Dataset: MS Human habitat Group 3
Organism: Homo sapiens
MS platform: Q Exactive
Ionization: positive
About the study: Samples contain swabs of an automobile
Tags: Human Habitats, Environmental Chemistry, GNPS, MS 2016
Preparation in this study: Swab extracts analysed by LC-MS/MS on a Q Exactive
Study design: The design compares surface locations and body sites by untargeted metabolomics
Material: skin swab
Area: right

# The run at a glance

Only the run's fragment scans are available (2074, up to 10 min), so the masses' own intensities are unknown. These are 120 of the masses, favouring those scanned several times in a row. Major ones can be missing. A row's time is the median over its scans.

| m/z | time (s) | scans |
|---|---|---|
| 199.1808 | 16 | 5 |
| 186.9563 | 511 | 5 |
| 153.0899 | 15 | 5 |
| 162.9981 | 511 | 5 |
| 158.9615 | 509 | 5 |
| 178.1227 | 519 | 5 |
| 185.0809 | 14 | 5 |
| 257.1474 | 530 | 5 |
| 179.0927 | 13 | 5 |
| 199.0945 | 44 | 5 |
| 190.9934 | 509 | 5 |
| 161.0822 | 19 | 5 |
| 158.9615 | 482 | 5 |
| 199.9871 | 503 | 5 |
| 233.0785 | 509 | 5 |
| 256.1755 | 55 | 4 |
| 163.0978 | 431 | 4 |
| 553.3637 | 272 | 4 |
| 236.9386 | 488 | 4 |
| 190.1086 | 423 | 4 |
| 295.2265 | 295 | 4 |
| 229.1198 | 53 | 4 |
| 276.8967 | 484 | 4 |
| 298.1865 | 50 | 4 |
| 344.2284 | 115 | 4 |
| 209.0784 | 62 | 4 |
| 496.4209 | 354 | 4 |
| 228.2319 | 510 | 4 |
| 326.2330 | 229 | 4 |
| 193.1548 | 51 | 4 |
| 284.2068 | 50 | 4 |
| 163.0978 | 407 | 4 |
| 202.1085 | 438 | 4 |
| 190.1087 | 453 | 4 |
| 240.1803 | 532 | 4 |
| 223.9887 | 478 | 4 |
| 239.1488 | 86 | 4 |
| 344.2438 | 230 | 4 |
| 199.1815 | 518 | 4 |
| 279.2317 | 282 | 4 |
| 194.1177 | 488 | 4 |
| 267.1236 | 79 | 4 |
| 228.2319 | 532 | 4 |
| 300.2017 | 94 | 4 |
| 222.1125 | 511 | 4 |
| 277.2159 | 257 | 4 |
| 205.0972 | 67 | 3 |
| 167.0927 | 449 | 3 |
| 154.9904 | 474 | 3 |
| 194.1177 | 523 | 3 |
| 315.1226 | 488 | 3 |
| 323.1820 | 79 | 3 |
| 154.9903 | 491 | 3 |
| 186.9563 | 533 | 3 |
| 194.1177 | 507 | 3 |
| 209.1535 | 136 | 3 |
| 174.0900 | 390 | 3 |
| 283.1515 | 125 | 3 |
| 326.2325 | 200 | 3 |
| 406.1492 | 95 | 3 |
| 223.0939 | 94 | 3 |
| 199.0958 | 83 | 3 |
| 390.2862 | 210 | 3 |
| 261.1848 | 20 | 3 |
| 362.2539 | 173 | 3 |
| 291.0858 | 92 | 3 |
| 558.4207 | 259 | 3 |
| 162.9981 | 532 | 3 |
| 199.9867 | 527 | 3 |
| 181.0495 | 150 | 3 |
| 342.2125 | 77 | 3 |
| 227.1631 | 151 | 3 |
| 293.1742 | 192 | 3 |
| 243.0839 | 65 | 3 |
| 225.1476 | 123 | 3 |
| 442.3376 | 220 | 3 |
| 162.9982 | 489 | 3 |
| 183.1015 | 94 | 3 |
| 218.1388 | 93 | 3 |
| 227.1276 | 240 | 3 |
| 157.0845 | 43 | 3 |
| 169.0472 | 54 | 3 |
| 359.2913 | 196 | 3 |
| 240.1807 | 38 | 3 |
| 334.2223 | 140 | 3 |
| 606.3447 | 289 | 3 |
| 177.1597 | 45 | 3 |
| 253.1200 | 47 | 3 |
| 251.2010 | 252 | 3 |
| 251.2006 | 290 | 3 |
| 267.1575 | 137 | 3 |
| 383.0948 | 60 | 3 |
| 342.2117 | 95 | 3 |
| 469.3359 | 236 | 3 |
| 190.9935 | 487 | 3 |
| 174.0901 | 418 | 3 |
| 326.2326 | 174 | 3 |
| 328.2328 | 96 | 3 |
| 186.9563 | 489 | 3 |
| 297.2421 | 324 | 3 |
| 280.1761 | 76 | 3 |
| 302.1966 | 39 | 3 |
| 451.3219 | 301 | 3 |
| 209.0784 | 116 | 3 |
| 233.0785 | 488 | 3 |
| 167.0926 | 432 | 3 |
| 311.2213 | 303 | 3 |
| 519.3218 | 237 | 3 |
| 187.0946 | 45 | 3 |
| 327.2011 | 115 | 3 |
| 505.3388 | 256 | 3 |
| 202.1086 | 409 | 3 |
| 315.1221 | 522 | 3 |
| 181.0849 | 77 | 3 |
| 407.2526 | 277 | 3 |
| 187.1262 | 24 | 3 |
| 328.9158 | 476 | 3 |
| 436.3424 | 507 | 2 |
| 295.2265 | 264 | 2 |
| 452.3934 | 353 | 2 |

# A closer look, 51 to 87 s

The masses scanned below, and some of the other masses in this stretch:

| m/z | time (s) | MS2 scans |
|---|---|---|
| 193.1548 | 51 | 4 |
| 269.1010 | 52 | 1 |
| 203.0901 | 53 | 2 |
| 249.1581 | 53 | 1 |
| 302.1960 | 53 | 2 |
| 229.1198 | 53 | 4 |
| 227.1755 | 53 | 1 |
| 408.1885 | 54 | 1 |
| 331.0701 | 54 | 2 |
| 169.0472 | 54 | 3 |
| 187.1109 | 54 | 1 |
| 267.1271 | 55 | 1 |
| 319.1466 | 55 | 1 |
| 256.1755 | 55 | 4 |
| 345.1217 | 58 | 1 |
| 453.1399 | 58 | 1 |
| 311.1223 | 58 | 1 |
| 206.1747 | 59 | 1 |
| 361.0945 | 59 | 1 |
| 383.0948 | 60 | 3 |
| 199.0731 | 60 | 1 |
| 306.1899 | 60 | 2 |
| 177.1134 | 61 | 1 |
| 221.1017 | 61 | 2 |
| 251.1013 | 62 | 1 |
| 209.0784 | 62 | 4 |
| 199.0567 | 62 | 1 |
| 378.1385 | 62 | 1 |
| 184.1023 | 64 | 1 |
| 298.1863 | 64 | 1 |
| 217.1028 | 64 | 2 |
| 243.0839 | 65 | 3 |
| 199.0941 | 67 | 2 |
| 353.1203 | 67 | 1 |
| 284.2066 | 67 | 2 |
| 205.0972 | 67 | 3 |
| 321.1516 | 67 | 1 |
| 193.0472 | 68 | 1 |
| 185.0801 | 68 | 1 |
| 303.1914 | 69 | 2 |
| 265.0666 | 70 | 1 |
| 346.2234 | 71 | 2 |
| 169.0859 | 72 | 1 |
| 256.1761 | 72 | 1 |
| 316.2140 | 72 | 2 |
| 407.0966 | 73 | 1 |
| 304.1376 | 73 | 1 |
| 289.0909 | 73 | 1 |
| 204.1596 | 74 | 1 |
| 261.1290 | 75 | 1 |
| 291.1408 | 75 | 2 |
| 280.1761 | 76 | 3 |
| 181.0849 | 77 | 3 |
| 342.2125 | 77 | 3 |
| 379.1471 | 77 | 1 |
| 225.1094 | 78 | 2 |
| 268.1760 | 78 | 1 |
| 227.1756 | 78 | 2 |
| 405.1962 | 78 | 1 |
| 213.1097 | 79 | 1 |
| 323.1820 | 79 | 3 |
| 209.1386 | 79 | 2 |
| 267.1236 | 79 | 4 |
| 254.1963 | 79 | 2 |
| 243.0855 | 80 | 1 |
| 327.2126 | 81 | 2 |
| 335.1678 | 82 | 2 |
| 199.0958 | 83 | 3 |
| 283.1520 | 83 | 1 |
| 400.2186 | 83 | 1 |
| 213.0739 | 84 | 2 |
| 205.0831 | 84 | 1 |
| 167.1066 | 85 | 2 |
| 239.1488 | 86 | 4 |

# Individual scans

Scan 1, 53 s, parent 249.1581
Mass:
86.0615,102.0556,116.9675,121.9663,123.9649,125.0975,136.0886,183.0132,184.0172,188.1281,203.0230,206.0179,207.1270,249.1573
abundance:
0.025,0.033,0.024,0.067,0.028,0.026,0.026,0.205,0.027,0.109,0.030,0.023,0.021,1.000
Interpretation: Ion formula probably C12H22N2NaO2+. Another ion of the same compound would help confirm this.

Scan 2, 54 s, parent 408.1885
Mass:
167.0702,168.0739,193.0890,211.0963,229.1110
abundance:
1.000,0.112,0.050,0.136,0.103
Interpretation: Tentatively COc1cc(CC(O)CO)cc(OC)c1OC1OC(CO)C(O)C(O)C1O or a related isomer (C17H26O10, [M+NH4]+).
Peak assignments:
- 167.0702: C9H11O3+
- 211.0963: C11H15O4+
- 229.1110: C14H15NO2+•

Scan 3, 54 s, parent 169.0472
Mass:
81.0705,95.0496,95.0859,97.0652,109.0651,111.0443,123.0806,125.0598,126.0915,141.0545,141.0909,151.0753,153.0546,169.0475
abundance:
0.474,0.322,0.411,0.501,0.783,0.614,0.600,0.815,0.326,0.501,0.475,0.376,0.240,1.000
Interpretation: Ion formula probably C6H10NaO4+. This spectrum alone may not be enough to confirm it.

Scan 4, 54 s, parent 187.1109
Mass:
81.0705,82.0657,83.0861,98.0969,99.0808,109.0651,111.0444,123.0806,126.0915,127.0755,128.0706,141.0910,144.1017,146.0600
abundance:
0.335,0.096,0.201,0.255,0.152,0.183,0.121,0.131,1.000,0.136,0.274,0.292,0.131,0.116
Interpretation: Neutral losses: C6H6 to 109.0651. Fragments with one fitting formula: 109.0651 C7H9O+, 99.0808 C6H11O+, 83.0861 C6H11+, 81.0705 C6H9+.

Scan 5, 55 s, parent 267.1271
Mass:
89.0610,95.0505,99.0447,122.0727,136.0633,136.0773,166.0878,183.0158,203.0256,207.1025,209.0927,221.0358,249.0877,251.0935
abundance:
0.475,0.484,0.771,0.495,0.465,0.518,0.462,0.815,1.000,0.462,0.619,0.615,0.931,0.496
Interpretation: Unassigned.

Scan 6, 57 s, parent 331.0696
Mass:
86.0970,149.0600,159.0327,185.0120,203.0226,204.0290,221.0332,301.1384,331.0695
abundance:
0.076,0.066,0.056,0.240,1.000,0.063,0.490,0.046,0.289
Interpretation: Neutral losses: C6H10O4 to 185.0120. Fragments with one fitting formula: 86.0970 C5H12N+.

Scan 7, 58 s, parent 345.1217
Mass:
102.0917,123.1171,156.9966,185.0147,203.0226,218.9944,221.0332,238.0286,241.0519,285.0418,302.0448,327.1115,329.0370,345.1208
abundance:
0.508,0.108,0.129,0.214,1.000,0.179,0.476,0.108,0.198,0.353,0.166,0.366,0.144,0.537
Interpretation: Neutral losses: H2O to 327.1115. Fragments with one fitting formula: 123.1171 C9H15+, 102.0917 C5H12NO+.

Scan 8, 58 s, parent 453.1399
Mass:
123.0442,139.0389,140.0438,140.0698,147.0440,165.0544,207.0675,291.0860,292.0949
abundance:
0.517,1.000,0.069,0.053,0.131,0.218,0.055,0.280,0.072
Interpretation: Tentatively Catechin 7-O-glucopyranoside, OCC1OC(Oc2cc(O)c3c(c2)OC(c2ccc(O)c(O)c2)C(O)C3)C(O)C(O)C1O or a related isomer (C21H24O11, [M+H]+). Likely class: Flavonoids.
Peak assignments:
- 123.0442: C7H7O2+
- 139.0389: C7H7O3+
- 147.0440: C9H7O2+
- 165.0544: C9H9O3+
- 291.0860: C15H15O6+

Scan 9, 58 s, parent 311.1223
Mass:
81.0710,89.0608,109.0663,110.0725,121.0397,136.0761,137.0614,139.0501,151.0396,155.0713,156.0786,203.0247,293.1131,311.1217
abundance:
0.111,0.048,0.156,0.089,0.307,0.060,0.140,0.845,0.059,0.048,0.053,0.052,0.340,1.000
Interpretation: Ranked ion formulas (unconfirmed): C14H19N2O6+ 0.50. The first would be C14H18N2O6 as [M+H]+. Assuming C14H19N2O6+: peaks explained: 293.1131 C14H17N2O5+, 155.0713 C8H11O3+, 151.0396 C8H7O3+, 139.0501 C6H7N2O2+, 136.0761 C8H10NO+, 121.0397 C6H5N2O+, 89.0608 C4H9O2+, 81.0710 C6H9+. Neutral losses: H2O to 293.1131.

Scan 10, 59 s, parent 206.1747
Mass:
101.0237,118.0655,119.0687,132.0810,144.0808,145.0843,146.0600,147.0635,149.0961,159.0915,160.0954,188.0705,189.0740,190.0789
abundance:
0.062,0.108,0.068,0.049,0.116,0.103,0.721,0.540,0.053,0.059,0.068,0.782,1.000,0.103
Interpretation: Ion formula probably C10H24NO3+. Much of the strong signal is not assigned to this ion.

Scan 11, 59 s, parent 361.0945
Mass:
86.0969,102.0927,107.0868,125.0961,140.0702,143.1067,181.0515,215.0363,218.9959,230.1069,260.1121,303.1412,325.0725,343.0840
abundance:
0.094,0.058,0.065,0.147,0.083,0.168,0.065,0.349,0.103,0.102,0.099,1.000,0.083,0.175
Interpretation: Neutral losses: H2O to 343.0840, C6H10O4 to 215.0363. Fragments with one fitting formula: 86.0969 C5H12N+.

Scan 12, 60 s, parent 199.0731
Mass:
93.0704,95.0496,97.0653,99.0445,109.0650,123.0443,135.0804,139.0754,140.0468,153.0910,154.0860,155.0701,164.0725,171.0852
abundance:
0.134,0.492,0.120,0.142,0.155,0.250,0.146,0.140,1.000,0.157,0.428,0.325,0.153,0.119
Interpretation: Ion formula probably C11H12NaO2+. Another ion of the same compound would help confirm this. Much of the strong signal is not assigned to this ion.

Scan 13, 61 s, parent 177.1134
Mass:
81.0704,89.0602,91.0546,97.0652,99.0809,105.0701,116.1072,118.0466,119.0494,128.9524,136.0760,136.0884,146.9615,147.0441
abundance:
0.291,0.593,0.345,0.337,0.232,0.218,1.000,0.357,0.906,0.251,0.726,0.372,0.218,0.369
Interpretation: Composition C8H17O4+; not identified further. Much of the strong signal is not assigned to this ion.

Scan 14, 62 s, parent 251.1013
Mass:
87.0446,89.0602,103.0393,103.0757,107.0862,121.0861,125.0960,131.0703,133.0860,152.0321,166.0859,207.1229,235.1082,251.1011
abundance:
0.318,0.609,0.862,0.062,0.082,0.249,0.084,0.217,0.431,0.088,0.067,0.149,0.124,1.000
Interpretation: Ion formula probably C10H16N2NaO4+.
Peak assignments:
- 87.0446: C4H7O2+
- 89.0602: C4H9O2+
- 103.0393: C4H7O3+
- 103.0757: C5H11O2+
- 107.0862: C8H11+
- 121.0861: C5H13O3+
- 125.0960: C8H13O+
- 131.0703: C6H11O3+
- 152.0321: C5H7NNaO3+ (C5H9NO lost)
- 166.0859: C9H12NO2+ (CH4NNaO2 lost)
- 251.1011: C10H16N2NaO4+ precursor
Possible structures for C10H16N2O4 [M+Na]+ (probability):
- 3-(3,6-dioxo-5-propan-2-ylpiperazin-2-yl)propanoic acid, CC(C)C1NC(=O)C(CCC(=O)O)NC1=O: 0.15
- not listed: 0.85

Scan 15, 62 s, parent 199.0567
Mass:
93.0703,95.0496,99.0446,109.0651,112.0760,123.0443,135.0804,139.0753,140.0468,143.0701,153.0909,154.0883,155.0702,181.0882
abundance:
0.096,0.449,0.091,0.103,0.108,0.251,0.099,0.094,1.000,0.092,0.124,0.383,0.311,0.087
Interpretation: Fragments with one fitting formula: 99.0446 C5H7O2+.

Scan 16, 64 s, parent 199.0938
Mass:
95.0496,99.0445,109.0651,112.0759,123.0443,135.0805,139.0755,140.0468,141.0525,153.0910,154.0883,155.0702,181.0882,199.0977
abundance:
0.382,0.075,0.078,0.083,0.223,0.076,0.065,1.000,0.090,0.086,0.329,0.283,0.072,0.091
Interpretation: Composition C8H16NaO4+; not identified further. Another ion of the same compound would help confirm this. Much of the strong signal is not assigned to this ion.

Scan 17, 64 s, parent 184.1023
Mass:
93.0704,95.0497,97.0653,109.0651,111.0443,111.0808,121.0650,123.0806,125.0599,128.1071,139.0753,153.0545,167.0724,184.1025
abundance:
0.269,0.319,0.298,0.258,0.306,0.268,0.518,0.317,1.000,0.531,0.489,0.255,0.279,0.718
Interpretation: Composition C6H11N6O+; not identified further. What was isolated is the M+1 isotope of that ion.

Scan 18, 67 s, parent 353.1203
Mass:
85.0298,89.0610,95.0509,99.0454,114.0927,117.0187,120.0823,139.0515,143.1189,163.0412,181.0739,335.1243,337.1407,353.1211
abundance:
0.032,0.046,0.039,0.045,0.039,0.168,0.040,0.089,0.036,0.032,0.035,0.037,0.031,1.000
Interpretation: Fragments with one fitting formula: 143.1189 C7H15N2O+, 117.0187 C4H5O4+.

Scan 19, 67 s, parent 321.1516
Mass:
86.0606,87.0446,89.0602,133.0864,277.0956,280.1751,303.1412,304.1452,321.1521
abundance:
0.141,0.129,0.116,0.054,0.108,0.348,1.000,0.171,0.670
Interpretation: Neutral losses: H2O to 303.1412. Fragments with one fitting formula: 89.0602 C4H9O2+, 87.0446 C4H7O2+, 86.0606 C4H8NO+.

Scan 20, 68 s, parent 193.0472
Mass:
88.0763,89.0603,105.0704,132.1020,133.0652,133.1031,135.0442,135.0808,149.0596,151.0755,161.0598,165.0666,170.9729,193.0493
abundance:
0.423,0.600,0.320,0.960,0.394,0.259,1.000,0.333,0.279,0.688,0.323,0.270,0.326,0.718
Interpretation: Fragments with one fitting formula: 89.0603 C4H9O2+. Possible markers: 89.0603 (polyethylene glycol unit).

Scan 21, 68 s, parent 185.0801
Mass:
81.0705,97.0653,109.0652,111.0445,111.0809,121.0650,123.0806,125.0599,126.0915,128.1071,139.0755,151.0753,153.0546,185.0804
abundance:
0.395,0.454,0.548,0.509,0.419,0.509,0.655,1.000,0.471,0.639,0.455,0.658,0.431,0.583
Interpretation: Likely formula C9H12O4 ([M+H]+, ion C9H13O4+).
Peak assignments:
- 81.0705: C6H9+
- 97.0653: C6H9O+ (C3H4O3 lost)
- 109.0652: C7H9O+ (C2H4O3 lost)
- 111.0445: C6H7O2+ (C3H6O2 lost)
- 111.0809: C7H11O+ (C2H2O3 lost)
- 121.0650: C8H9O+ (CH2O2 + H2O lost)
- 123.0806: C8H11O+ (CH2O3 lost)
- 125.0599: C7H9O2+ (C2H4O2 lost)
- 139.0755: C8H11O2+ (CH2O2 lost)
- 153.0546: C8H9O3+ (CH4O lost)
- 185.0804: C9H13O4+ precursor

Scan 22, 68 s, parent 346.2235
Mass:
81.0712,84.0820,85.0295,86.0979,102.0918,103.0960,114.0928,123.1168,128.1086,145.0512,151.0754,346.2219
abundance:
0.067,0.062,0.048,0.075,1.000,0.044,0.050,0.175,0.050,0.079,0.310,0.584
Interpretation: Likely formula C17H31NO6 ([M+H]+, ion C17H32NO6+). A better scan would help confirm this.
Peak assignments:
- 85.0295: C4H5O2+
- 102.0918: C5H12NO+
- 123.1168: C9H15+
- 151.0754: C9H11O2+
- 346.2219: C17H32NO6+ precursor
Possible structures for C17H31NO6 [M+H]+ (probability):
- CC1(C)CC(OC(=O)CCC(=O)OCCO)CC(C)(C)N1CCO (in silico): 0.13
- CC1(C)CC(OCCOC(=O)CCC(=O)O)CC(C)(C)N1CCO (in silico): 0.04
- not listed: 0.83

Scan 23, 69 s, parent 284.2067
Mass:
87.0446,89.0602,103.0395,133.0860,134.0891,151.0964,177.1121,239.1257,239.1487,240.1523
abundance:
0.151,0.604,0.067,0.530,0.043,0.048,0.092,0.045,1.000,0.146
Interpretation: Tentatively 3,6,9,12,15-Pentaoxaheptadecan-1-ol, CCOCCOCCOCCOCCOCCO (C12H26O6, [M+NH4]+).
Peak assignments:
- 87.0446: C4H7O2+
- 89.0602: C4H9O2+
- 103.0395: C4H7O3+
- 151.0964: C6H15O4+
- 239.1487: C10H23O6+ (C2H7N lost)
Possible structures for C12H26O6 [M+NH4]+ (probability):
- 3,6,9,12,15-Pentaoxaheptadecan-1-ol, CCOCCOCCOCCOCCOCCO: 0.53
- not listed: 0.47

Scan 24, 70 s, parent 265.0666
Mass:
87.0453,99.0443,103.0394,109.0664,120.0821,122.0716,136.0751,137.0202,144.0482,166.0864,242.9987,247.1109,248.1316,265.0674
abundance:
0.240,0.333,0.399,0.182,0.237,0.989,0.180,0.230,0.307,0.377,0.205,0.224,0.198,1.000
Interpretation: Fragments with one fitting formula: 103.0394 C4H7O3+, 99.0443 C5H7O2+.

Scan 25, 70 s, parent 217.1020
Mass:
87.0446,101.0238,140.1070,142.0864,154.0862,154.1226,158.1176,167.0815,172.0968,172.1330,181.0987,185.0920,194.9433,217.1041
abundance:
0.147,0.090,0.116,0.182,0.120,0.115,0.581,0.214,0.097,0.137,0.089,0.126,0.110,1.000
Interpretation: Fragments with one fitting formula: 87.0446 C4H7O2+.

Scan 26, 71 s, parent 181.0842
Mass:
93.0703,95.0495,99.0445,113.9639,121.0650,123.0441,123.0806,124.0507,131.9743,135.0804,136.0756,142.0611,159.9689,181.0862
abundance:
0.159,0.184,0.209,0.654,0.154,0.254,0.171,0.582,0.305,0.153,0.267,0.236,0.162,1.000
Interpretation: Likely formula C10H12O3 ([M+H]+, ion C10H13O3+).

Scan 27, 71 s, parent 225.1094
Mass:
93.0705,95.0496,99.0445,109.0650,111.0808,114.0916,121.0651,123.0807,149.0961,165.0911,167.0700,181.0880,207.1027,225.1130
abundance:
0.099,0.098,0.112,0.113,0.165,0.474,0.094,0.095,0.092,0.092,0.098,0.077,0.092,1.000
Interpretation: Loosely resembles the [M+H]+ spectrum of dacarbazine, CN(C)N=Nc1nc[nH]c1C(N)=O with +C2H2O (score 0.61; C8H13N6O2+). Fragments with one fitting formula: 111.0808 C7H11O+, 99.0445 C5H7O2+.

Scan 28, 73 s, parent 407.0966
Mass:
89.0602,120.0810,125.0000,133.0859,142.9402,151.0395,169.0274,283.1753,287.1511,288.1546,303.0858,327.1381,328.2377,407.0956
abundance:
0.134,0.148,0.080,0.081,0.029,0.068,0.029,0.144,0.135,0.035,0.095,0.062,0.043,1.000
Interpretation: Fragments with one fitting formula: 120.0810 C8H10N+, 89.0602 C4H9O2+. Possible markers: 120.0810 (phenylalanine immonium), 89.0602 (polyethylene glycol unit).

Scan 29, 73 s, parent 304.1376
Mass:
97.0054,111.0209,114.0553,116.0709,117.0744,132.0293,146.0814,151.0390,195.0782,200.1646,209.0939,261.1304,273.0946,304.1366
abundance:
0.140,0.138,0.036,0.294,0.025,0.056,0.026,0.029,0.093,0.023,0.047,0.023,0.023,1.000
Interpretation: Fragments with one fitting formula: 146.0814 C6H12NO3+, 116.0709 C5H10NO2+, 114.0553 C5H8NO2+.

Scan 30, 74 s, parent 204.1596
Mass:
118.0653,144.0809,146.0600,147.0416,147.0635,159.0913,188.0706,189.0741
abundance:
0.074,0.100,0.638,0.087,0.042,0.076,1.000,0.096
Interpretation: Ion formula probably C10H22NO3+. This spectrum alone may not be enough to confirm it. Much of the strong signal is not assigned to this ion.

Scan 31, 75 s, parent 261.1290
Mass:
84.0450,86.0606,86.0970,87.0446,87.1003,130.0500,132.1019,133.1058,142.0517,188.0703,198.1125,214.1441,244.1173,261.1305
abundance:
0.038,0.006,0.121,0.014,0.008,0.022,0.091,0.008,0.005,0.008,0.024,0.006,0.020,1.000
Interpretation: Fragments with one fitting formula: 87.0446 C4H7O2+, 86.0970 C5H12N+, 84.0450 C4H6NO+. Possible markers: 86.0970 (leucine or isoleucine immonium), 84.0450 (glutamate or glutamine fragment).

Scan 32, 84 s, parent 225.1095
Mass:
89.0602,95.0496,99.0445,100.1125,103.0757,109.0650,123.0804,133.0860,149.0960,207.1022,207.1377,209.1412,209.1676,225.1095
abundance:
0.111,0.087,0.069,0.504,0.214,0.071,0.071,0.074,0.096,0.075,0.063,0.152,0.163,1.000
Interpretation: Likely formula C10H18O4 ([M+Na]+, ion C10H18NaO4+).

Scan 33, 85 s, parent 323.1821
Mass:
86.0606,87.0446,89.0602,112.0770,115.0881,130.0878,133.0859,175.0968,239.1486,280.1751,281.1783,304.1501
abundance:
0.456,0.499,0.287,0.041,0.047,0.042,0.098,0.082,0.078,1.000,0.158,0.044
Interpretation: Ranked ion formulas (unconfirmed): C13H27N2O7+ 0.16. Fragments with one fitting formula: 89.0602 C4H9O2+, 87.0446 C4H7O2+, 86.0606 C4H8NO+. Possible markers: 89.0602 (polyethylene glycol unit).

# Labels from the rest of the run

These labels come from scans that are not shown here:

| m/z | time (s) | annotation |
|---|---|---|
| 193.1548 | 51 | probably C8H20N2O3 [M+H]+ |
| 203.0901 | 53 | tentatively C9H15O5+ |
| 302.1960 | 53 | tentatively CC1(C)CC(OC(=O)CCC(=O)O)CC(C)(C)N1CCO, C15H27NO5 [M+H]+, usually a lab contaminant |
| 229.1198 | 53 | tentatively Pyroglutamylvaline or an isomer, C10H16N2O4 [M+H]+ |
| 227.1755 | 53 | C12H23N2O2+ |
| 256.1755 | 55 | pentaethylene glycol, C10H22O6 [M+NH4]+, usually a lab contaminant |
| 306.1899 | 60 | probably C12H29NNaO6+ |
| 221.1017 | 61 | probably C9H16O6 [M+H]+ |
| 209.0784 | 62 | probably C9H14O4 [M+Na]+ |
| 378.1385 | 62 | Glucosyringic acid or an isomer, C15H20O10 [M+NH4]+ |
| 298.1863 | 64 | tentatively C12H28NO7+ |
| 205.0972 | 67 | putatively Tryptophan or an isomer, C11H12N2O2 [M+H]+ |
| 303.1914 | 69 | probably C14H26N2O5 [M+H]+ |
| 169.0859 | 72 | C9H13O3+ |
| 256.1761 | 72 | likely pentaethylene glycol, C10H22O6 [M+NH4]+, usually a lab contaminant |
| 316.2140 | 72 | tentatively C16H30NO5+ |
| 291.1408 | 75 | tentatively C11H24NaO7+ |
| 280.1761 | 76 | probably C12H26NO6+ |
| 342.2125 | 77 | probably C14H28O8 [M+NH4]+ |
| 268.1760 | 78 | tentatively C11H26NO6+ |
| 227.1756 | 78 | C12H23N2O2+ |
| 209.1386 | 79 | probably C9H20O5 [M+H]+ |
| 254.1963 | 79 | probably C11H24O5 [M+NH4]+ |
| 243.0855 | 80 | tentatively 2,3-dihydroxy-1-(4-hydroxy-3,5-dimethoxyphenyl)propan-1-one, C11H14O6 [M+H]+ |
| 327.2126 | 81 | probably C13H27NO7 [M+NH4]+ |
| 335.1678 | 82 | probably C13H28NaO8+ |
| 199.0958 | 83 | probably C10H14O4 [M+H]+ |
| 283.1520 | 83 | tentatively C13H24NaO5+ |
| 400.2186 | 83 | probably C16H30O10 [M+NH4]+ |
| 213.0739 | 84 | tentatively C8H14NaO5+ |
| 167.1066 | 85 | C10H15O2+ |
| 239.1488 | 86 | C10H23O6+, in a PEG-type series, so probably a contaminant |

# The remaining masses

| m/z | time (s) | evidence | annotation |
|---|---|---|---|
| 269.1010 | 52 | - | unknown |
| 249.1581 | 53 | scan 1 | tentatively C12H22N2NaO2+ |
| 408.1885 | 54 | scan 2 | tentatively COc1cc(CC(O)CO)cc(OC)c1OC1OC(CO)C(O)C(O)C1O or an isomer, C17H26O10 [M+NH4]+ |
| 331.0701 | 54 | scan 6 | unknown |
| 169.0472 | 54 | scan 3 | tentatively C6H10NaO4+ |
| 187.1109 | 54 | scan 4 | unknown |
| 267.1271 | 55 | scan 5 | unknown |
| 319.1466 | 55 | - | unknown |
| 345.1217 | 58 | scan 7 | unknown |
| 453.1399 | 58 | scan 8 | tentatively Catechin 7-O-glucopyranoside or an isomer, C21H24O11 [M+H]+ |
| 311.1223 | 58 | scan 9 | unknown |
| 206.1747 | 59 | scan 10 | tentatively C10H24NO3+ (the spectrum may be mixed) |
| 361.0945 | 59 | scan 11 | unknown |
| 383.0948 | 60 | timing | probably [M+Na]+ of the molecule that gives 378.1385 (Glucosyringic acid or an isomer) |
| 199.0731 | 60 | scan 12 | tentatively C11H12NaO2+ (the spectrum may be mixed) |
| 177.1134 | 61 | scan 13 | probably C8H17O4+ (the spectrum may be mixed) |
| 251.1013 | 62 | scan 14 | tentatively C10H16N2NaO4+ |
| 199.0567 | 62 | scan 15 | unknown |
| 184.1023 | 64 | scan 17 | perhaps an isotope peak of C6H11N6O+ |
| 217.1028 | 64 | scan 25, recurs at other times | unknown (perhaps background, or a peak's tail) |
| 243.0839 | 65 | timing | probably [M+Na]+ of the molecule that gives 221.1017 (C9H16O6) |
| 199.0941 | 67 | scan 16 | probably C8H16NaO4+ (the spectrum may be mixed) |
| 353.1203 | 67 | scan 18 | unknown |
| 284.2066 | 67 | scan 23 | tentatively 3,6,9,12,15-Pentaoxaheptadecan-1-ol, C12H26O6 [M+NH4]+, usually a lab contaminant |
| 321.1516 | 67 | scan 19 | unknown |
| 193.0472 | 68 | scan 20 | unknown |
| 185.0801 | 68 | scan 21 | probably C9H12O4 [M+H]+ |
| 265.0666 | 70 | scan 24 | unknown |
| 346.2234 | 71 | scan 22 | probably C17H31NO6 [M+H]+ |
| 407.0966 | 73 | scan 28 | unknown |
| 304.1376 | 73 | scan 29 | unknown |
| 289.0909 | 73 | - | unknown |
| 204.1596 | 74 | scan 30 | tentatively C10H22NO3+ (the spectrum may be mixed) |
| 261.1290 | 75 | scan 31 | unknown |
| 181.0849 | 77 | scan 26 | probably C10H12O3 [M+H]+ |
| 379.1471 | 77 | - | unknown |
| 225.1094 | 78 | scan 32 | probably C10H18O4 [M+Na]+ |
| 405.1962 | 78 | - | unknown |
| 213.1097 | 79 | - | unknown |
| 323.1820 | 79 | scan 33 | unknown |
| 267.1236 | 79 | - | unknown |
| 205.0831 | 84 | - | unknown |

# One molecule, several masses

- At 61 s, 2 masses probably come from one molecule, C9H16O6: 221.1017 [M+H]+ and 243.0839 [M+Na]+.
- At 62 s, 2 masses probably come from one molecule, Glucosyringic acid or an isomer (C15H20O10): 378.1385 [M+NH4]+ and 383.0948 [M+Na]+.